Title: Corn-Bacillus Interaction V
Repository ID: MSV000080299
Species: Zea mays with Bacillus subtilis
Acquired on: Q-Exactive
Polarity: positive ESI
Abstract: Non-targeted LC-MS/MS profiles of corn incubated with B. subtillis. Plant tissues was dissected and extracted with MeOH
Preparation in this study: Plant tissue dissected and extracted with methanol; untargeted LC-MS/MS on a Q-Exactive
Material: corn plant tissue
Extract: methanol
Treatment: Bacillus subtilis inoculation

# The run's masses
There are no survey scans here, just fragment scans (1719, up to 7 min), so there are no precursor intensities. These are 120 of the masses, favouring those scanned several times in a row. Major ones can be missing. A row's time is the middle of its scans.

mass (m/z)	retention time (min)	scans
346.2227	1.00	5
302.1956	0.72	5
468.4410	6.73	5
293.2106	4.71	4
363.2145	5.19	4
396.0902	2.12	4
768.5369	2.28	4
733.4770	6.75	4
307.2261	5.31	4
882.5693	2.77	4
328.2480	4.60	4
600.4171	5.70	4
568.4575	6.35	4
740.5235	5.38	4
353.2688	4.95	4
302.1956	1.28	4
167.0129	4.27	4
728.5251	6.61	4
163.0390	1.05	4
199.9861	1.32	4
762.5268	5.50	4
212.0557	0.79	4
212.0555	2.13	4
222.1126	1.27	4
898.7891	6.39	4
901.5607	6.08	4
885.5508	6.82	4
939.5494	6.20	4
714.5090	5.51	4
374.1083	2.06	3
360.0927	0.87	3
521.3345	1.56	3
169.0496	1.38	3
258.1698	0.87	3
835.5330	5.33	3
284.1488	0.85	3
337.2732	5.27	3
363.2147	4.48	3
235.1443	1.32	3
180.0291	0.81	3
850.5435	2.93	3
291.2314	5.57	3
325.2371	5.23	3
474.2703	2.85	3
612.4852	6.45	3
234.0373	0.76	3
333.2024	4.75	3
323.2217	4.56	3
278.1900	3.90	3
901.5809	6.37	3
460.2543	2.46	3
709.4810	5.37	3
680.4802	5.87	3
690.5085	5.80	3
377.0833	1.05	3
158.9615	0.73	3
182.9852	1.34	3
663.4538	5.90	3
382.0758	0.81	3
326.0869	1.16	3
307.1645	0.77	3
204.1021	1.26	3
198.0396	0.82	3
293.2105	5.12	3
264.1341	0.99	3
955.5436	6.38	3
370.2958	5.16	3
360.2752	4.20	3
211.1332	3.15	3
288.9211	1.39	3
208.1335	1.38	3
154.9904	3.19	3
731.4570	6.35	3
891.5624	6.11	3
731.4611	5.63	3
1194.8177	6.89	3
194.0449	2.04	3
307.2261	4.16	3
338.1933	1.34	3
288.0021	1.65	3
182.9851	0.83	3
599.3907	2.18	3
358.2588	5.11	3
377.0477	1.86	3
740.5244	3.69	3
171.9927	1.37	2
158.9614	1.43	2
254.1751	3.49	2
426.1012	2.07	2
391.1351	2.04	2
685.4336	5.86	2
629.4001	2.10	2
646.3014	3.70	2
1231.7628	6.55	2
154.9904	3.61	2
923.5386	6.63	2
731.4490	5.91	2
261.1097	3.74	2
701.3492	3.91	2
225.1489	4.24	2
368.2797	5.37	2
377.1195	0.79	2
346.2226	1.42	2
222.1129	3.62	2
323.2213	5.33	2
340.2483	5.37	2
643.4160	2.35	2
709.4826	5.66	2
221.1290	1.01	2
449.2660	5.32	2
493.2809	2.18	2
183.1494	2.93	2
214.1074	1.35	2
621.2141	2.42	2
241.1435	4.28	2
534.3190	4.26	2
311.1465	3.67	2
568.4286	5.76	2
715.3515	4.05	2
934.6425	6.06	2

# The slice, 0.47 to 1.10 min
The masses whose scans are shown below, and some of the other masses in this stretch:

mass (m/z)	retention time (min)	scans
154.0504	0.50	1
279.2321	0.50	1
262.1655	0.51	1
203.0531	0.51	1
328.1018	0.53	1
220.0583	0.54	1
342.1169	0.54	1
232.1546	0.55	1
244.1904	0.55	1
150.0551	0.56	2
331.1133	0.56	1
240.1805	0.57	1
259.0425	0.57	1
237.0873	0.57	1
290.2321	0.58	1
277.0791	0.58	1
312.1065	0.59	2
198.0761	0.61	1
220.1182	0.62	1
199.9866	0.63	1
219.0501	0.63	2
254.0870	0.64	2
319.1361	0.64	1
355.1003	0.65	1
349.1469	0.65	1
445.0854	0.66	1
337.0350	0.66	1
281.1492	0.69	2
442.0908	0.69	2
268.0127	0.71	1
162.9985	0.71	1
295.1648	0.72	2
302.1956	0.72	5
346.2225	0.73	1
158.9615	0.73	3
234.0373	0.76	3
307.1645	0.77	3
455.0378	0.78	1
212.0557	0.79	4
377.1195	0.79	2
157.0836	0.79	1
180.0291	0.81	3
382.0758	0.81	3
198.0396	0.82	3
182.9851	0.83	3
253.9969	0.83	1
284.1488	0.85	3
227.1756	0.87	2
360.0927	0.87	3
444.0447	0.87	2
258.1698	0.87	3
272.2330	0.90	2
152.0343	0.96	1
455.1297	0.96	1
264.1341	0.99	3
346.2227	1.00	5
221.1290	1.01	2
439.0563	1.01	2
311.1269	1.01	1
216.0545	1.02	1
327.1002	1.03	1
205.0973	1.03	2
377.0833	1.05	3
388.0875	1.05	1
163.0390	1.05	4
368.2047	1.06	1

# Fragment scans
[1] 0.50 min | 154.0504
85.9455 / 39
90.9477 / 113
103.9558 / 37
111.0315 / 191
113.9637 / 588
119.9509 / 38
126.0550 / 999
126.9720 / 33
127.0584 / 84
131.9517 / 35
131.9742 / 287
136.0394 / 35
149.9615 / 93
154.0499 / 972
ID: C7H8NO3+; most likely C7H7NO3 as [M+H]+. No structure assigned. A better scan would help confirm this. Estimated probability 0.82.
Peak formulas, by exact mass:
  111.0315 C5H5NO2+•
  126.0550 C6H8NO2+
  154.0499 C7H8NO3+ (precursor)
Possible structures for C7H7NO3 [M+H]+ (probability):
  2-amino-5-methoxycyclohexa-2,5-diene-1,4-dione, COC1=CC(=O)C(N)=CC1=O, p=17%
  2-amino-6-methoxycyclohexa-2,5-diene-1,4-dione, COC1=CC(=O)C=C(N)C1=O, p=10%
  4-amino-5-methoxycyclohexa-3,5-diene-1,2-dione, COC1=CC(=O)C(=O)C=C1N, p=6%
  other, p=67%

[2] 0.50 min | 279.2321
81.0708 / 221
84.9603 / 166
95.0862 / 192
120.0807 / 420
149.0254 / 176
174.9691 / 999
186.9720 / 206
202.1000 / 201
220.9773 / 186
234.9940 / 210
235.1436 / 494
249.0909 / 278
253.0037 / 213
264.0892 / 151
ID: Fragments with one fitting formula: 95.0862 C7H11+. No formula scored well. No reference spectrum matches.

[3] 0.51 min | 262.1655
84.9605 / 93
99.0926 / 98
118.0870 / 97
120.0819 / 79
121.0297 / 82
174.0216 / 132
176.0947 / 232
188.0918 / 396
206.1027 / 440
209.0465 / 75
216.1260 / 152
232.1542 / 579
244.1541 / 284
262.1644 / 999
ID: Mass differences fit H2O to 244.1541, CH2O to 232.1542, C4H8 to 206.1027. Candidate ion formulas, none certain: C12H24NO5+ 0.86. If right, neutral C12H23NO5, [M+H]+. Assuming C12H24NO5+: fragments: 244.1541 C12H22NO4+, 232.1542 C11H22NO4+, 206.1027 C8H16NO5+, 188.0918 C8H14NO4+, 118.0870 C5H12NO2+. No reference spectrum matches.

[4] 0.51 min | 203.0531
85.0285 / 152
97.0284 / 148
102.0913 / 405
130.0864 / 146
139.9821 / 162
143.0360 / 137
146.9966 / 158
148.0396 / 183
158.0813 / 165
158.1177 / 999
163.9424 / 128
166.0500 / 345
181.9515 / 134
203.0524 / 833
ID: Fragments with one fitting formula: 97.0284 C5H5O2+. No formula scored well. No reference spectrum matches.

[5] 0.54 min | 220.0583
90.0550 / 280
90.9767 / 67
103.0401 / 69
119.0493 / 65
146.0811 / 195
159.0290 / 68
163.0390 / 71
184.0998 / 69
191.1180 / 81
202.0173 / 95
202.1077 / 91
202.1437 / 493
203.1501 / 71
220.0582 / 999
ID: Fragments with one fitting formula: 90.0550 C3H8NO2+. No formula scored well. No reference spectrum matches.

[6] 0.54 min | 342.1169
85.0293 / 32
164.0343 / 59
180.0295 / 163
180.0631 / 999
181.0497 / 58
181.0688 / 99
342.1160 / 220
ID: C13H21NNaO8+; most likely C13H21NO8 as [M+Na]+. No structure assigned. Estimated probability 0.83.
Peak formulas, by exact mass:
  164.0343 C8H6NO3+
  180.0295 C8H6NO4+
  180.0631 C7H11NNaO3+
  181.0497 C9H9O4+
  342.1160 C13H21NNaO8+ (precursor)

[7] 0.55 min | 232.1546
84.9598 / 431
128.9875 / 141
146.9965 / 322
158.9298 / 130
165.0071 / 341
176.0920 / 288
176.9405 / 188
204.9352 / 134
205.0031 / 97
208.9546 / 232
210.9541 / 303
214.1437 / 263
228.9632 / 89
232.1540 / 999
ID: Composition C11H22NO4+; not identified further. A better scan would help confirm this. Much of the strong signal is not assigned to this ion.

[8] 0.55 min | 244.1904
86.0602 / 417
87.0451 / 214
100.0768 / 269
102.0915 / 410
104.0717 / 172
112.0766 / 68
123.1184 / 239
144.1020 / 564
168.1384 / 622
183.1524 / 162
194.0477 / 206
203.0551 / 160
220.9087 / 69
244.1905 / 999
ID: C13H26NO3+; most likely C13H25NO3 as [M+H]+. No structure assigned. Estimated probability 0.78.
Peak formulas, by exact mass:
  86.0602 C4H8NO+
  102.0915 C5H12NO+
  112.0766 C6H10NO+
  144.1020 C7H14NO2+
  168.1384 C10H18NO+
  244.1905 C13H26NO3+ (precursor)

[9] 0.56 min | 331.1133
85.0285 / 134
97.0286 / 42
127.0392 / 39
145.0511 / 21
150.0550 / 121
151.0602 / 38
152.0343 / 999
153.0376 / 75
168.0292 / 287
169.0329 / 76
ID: C13H19N2O8+; most likely C13H15NO8 as [M+NH4]+. No structure assigned. Estimated probability 0.71.
Peak formulas, by exact mass:
  85.0285 C4H5O2+
  97.0286 C5H5O2+
  150.0550 C8H8NO2+
  152.0343 C7H6NO3+
  168.0292 C7H6NO4+

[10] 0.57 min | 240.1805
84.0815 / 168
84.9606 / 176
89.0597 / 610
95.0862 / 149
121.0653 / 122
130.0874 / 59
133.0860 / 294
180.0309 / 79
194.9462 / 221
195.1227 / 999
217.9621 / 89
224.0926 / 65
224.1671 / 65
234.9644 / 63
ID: [M+NH4]+ of C10H22O5; best candidate, uncertain: 3,6,9,12-Tetraoxatetradecan-1-ol, CCOCCOCCOCCOCCO. Estimated probability 0.67.
Peak formulas, by exact mass:
  89.0597 C4H9O2+
  95.0862 C7H11+
  121.0653 C8H9O+
  195.1227 C8H19O5+
Possible structures for C10H22O5 [M+NH4]+ (probability):
  3,6,9,12-Tetraoxatetradecan-1-ol, CCOCCOCCOCCOCCO, p=67%
  other, p=33%

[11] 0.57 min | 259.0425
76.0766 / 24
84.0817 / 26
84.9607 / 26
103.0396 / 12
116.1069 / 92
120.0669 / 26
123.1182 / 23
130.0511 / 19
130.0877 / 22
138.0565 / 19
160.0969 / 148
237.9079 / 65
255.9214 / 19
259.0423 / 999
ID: Fragments with one fitting formula: 103.0396 C4H7O3+. No formula scored well. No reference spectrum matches.

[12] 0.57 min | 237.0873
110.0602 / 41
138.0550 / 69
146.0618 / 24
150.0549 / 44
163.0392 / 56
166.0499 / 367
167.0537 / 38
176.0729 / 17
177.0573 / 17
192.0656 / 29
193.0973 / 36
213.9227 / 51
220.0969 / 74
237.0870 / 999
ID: Likely calcium adduct ion: CaC5H17N4O4+. Estimated probability 0.54.

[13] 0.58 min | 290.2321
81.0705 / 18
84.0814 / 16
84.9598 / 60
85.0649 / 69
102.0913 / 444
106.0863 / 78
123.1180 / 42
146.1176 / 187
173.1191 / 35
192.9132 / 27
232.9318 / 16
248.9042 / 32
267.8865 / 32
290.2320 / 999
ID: Best ion formula, uncertain: C15H32NO4+. Estimated probability 0.81.
Peak formulas, by exact mass:
  81.0705 C6H9+
  85.0649 C5H9O+
  290.2320 C15H32NO4+ (precursor)

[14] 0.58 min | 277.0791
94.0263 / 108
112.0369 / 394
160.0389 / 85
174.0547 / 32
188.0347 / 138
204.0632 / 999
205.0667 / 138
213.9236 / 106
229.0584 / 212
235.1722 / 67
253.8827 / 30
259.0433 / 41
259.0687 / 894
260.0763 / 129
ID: Mass differences fit H2O to 259.0687. Candidate ion formulas, none certain: C11H14N2NaO5+ 0.49. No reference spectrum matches.

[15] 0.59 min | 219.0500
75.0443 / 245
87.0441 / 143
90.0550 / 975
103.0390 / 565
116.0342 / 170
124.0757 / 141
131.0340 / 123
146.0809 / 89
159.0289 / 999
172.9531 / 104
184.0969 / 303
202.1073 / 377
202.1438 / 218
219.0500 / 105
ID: Best ion formula, uncertain: C8H11O7+. A better scan would help confirm this. Much of the strong signal is not assigned to this ion.

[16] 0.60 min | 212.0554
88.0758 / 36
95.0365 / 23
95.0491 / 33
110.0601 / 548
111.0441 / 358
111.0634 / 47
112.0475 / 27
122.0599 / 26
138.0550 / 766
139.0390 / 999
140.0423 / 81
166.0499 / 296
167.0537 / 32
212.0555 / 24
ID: [M+H]+ of C9H9NO5, probably DIMBOA, COc1ccc2c(c1)OC(O)C(=O)N2O. Estimated probability 0.74.
Peak formulas, by exact mass:
  110.0601 C6H8NO+
  111.0441 C6H7O2+
  138.0550 C7H8NO2+
  139.0390 C7H7O3+
  166.0499 C8H8NO3+
  212.0555 C9H10NO5+ (precursor)
Possible structures for C9H9NO5 [M+H]+ (probability):
  DIMBOA, COc1ccc2c(c1)OC(O)C(=O)N2O, p=74%
  2,5-dihydroxy-7-methoxy-4H-1,4-benzoxazin-3-one, COc1cc(O)c2c(c1)OC(O)C(=O)N2, p=3%
  other, p=23%

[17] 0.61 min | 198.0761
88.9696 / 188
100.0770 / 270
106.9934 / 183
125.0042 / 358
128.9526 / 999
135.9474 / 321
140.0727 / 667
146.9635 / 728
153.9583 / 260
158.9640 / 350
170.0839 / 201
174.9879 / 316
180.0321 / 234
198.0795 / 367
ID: Best ion formula, uncertain: C9H12NO4+. Another ion of the same compound would help confirm this. Much of the strong signal is not assigned to this ion.

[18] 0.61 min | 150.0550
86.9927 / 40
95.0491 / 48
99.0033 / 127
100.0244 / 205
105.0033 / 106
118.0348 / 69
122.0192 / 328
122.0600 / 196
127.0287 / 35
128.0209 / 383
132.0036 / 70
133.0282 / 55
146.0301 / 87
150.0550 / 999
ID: Best ion formula, uncertain: C8H8NO2+. A better scan would help confirm this.

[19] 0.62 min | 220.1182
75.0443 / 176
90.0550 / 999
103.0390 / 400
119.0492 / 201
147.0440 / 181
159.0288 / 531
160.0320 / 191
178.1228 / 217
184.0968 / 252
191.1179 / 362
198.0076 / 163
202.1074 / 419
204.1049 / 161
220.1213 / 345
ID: [M+H]+ of C9H17NO5; best candidate, uncertain: pantothenic acid, CC(C)(CO)C(O)C(=O)NCCC(=O)O. Estimated probability 0.58.
Peak formulas, by exact mass:
  75.0443 C3H7O2+
  90.0550 C3H8NO2+
  103.0390 C4H7O3+
  119.0492 C8H7O+
  184.0968 C9H14NO3+
  202.1074 C9H16NO4+
Possible structures for C9H17NO5 [M+H]+ (probability):
  pantothenic acid, CC(C)(CO)C(O)C(=O)NCCC(=O)O, p=58%
  Hyacinthacine c4, CC1C(O)C(O)C2C(O)C(O)C(CO)N12, p=3%
  COC(=O)CNC(=O)C(O)C(C)(C)CO, p=3%
  other, p=36%

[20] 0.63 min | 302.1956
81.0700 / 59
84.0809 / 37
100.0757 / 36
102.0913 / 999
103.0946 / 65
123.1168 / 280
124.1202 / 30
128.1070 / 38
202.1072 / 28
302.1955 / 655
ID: [M+H]+ of C15H27NO5; best candidate, uncertain: CC1(C)CC(OC(=O)CCC(=O)O)CC(C)(C)N1CCO. Estimated probability 0.66.
Peak formulas, by exact mass:
  81.0700 C6H9+
  102.0913 C5H12NO+
  302.1955 C15H28NO5+ (precursor)
Possible structures for C15H27NO5 [M+H]+ (probability):
  CC1(C)CC(OC(=O)CCC(=O)O)CC(C)(C)N1CCO, p=66%
  CC1(C)CC(O)CC(C)(C)N1CCOC(=O)CCC(=O)O, p=5%
  CCON1C(C)(C)CC(OC(=O)CCC(=O)O)CC1(C)C, p=4%
  CC(O)N1C(C)(C)CC(OC(=O)CCC(=O)O)CC1(C)C, p=3%
  other, p=22%

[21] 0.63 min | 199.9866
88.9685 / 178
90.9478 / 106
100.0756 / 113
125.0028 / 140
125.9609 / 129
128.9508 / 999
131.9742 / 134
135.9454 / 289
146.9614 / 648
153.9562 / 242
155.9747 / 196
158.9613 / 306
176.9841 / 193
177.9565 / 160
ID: Reads as inorganic or metal-containing ion. Estimated probability 0.80.

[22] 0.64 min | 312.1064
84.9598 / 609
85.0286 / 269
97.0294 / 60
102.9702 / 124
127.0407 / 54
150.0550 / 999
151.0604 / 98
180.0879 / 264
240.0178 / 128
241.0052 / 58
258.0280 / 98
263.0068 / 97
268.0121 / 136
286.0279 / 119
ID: Best ion formula, uncertain: C14H18NO7+.

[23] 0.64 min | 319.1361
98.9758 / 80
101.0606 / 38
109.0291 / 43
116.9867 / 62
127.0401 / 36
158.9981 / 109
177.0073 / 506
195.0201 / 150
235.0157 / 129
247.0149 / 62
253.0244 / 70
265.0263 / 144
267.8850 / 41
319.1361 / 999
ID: Composition C12H24NaO8+; not identified further. A better scan would help confirm this. Much of the strong signal is not assigned to this ion.

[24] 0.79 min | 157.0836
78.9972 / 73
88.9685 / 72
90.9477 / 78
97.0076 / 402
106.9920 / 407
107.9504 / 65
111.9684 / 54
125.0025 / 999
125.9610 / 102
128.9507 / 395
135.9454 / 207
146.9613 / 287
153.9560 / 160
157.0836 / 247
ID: Best ion formula, uncertain: C6H14NaO3+. This spectrum alone may not be enough to confirm it. Much of the strong signal is not assigned to this ion.

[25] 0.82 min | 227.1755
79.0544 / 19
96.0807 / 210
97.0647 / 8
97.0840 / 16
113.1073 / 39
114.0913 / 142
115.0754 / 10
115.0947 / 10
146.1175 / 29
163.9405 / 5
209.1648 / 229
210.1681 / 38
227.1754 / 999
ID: Composition C12H23N2O2+; not identified further. Estimated probability 0.99.
Peak formulas, by exact mass:
  79.0544 C6H7+
  96.0807 C6H10N+
  113.1073 C6H13N2+
  114.0913 C6H12NO+
  115.0754 C6H11O2+
  146.1175 C7H16NO2+
  209.1648 C12H21N2O+
  227.1754 C12H23N2O2+ (precursor)

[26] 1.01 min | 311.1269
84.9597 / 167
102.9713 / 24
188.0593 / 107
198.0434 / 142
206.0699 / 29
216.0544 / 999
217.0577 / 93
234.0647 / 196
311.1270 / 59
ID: Candidate ion formulas, none certain: C14H20ClN4O2+ 0.11. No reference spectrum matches.

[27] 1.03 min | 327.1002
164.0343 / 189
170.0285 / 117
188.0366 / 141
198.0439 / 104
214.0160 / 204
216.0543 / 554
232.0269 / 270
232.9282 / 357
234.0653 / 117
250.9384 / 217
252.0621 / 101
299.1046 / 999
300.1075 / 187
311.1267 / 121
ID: Mass differences fit CO to 299.1046. No formula scored well. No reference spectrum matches.

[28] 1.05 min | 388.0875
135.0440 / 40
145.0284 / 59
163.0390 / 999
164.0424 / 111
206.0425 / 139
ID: Composition C15H18NO11+; not identified further. Estimated probability 0.97.
Peak formulas, by exact mass:
  145.0284 C9H5O2+
  163.0390 C9H7O3+
Possible structures for C15H14O11 [M+NH4]+ (probability):
  2-O-Caffeoylhydroxycitric acid, O=C(O)CC(O)(C(=O)O)C(OC(=O)C=Cc1ccc(O)c(O)c1)C(=O)O, p=12%
  other, p=88%

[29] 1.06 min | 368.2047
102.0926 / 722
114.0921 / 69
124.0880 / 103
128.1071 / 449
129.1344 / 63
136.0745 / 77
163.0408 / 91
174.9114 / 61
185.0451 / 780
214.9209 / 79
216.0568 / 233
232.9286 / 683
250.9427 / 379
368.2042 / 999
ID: Composition C17H31NNaO6+; not identified further. Another ion of the same compound would help confirm this.

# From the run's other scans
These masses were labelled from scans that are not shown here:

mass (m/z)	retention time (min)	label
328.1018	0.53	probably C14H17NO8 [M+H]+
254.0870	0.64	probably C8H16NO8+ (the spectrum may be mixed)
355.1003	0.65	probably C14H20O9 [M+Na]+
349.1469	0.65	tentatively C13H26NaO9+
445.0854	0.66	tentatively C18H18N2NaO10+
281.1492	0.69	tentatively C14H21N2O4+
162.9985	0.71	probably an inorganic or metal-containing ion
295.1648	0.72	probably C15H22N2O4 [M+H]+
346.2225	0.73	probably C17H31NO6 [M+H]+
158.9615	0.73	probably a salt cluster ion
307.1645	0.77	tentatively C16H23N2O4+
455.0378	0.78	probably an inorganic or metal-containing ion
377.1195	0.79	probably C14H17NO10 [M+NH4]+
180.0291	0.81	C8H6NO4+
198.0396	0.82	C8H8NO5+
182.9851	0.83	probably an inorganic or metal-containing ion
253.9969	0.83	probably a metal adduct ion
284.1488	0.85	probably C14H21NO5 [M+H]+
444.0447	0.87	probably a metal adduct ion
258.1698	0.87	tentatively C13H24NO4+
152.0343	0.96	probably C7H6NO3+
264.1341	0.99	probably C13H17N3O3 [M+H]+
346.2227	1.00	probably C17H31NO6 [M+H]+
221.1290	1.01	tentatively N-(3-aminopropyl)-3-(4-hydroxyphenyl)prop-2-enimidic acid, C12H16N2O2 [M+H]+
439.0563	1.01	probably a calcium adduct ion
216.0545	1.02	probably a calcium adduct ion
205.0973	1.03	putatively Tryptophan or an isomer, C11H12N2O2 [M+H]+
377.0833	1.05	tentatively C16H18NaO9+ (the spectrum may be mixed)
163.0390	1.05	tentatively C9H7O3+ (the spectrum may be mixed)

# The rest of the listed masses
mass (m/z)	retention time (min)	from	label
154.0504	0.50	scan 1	probably C7H7NO3 [M+H]+
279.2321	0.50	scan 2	unknown
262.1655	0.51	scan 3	unknown
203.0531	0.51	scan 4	unknown
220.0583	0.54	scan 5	unknown
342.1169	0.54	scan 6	probably C13H21NO8 [M+Na]+
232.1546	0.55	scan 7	probably C11H22NO4+ (the spectrum may be mixed)
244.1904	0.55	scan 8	probably C13H25NO3 [M+H]+
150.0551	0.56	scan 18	tentatively C8H8NO2+
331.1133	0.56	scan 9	probably C13H15NO8 [M+NH4]+
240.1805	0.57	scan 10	tentatively 3,6,9,12-Tetraoxatetradecan-1-ol, C10H22O5 [M+NH4]+, usually a lab contaminant
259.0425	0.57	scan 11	unknown
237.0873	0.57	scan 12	probably a calcium adduct ion
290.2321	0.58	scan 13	tentatively C15H32NO4+
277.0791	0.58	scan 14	unknown
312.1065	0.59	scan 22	tentatively C14H18NO7+
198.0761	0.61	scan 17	tentatively C9H12NO4+ (the spectrum may be mixed)
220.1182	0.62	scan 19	tentatively pantothenic acid, C9H17NO5 [M+H]+
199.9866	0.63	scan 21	probably an inorganic or metal-containing ion
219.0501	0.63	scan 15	tentatively C8H11O7+ (the spectrum may be mixed)
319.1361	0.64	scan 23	probably C12H24NaO8+ (the spectrum may be mixed)
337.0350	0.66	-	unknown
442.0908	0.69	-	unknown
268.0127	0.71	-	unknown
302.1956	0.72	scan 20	tentatively CC1(C)CC(OC(=O)CCC(=O)O)CC(C)(C)N1CCO, C15H27NO5 [M+H]+, usually a lab contaminant
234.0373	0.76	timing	probably [M+Na]+ of the molecule that gives 212.0557 (likely DIMBOA)
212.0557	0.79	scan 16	likely DIMBOA, C9H9NO5 [M+H]+
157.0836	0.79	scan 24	tentatively C6H14NaO3+ (the spectrum may be mixed)
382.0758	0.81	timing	probably [M+Na]+ of the molecule that gives 377.1195 (C14H17NO10)
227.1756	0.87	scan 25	C12H23N2O2+
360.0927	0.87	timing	probably [M+H]+ of the molecule that gives 377.1195 (C14H17NO10)
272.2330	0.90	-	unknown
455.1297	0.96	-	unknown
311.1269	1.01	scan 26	unknown
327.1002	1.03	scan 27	unknown
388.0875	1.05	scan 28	C15H18NO11+
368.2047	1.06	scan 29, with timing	probably [M+Na]+ of the molecule that gives 346.2227 (C17H31NO6)

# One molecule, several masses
- At 0.79 min, 2 masses probably come from one molecule, likely DIMBOA (C9H9NO5): 212.0557 [M+H]+ and 234.0373 [M+Na]+.
- At 0.79 min, 3 masses probably come from one molecule, C14H17NO10: 377.1195 [M+NH4]+, 360.0927 [M+H]+ and 382.0758 [M+Na]+.
- At 1.00 min, 2 masses probably come from one molecule, C17H31NO6: 346.2227 [M+H]+ and 368.2047 [M+Na]+.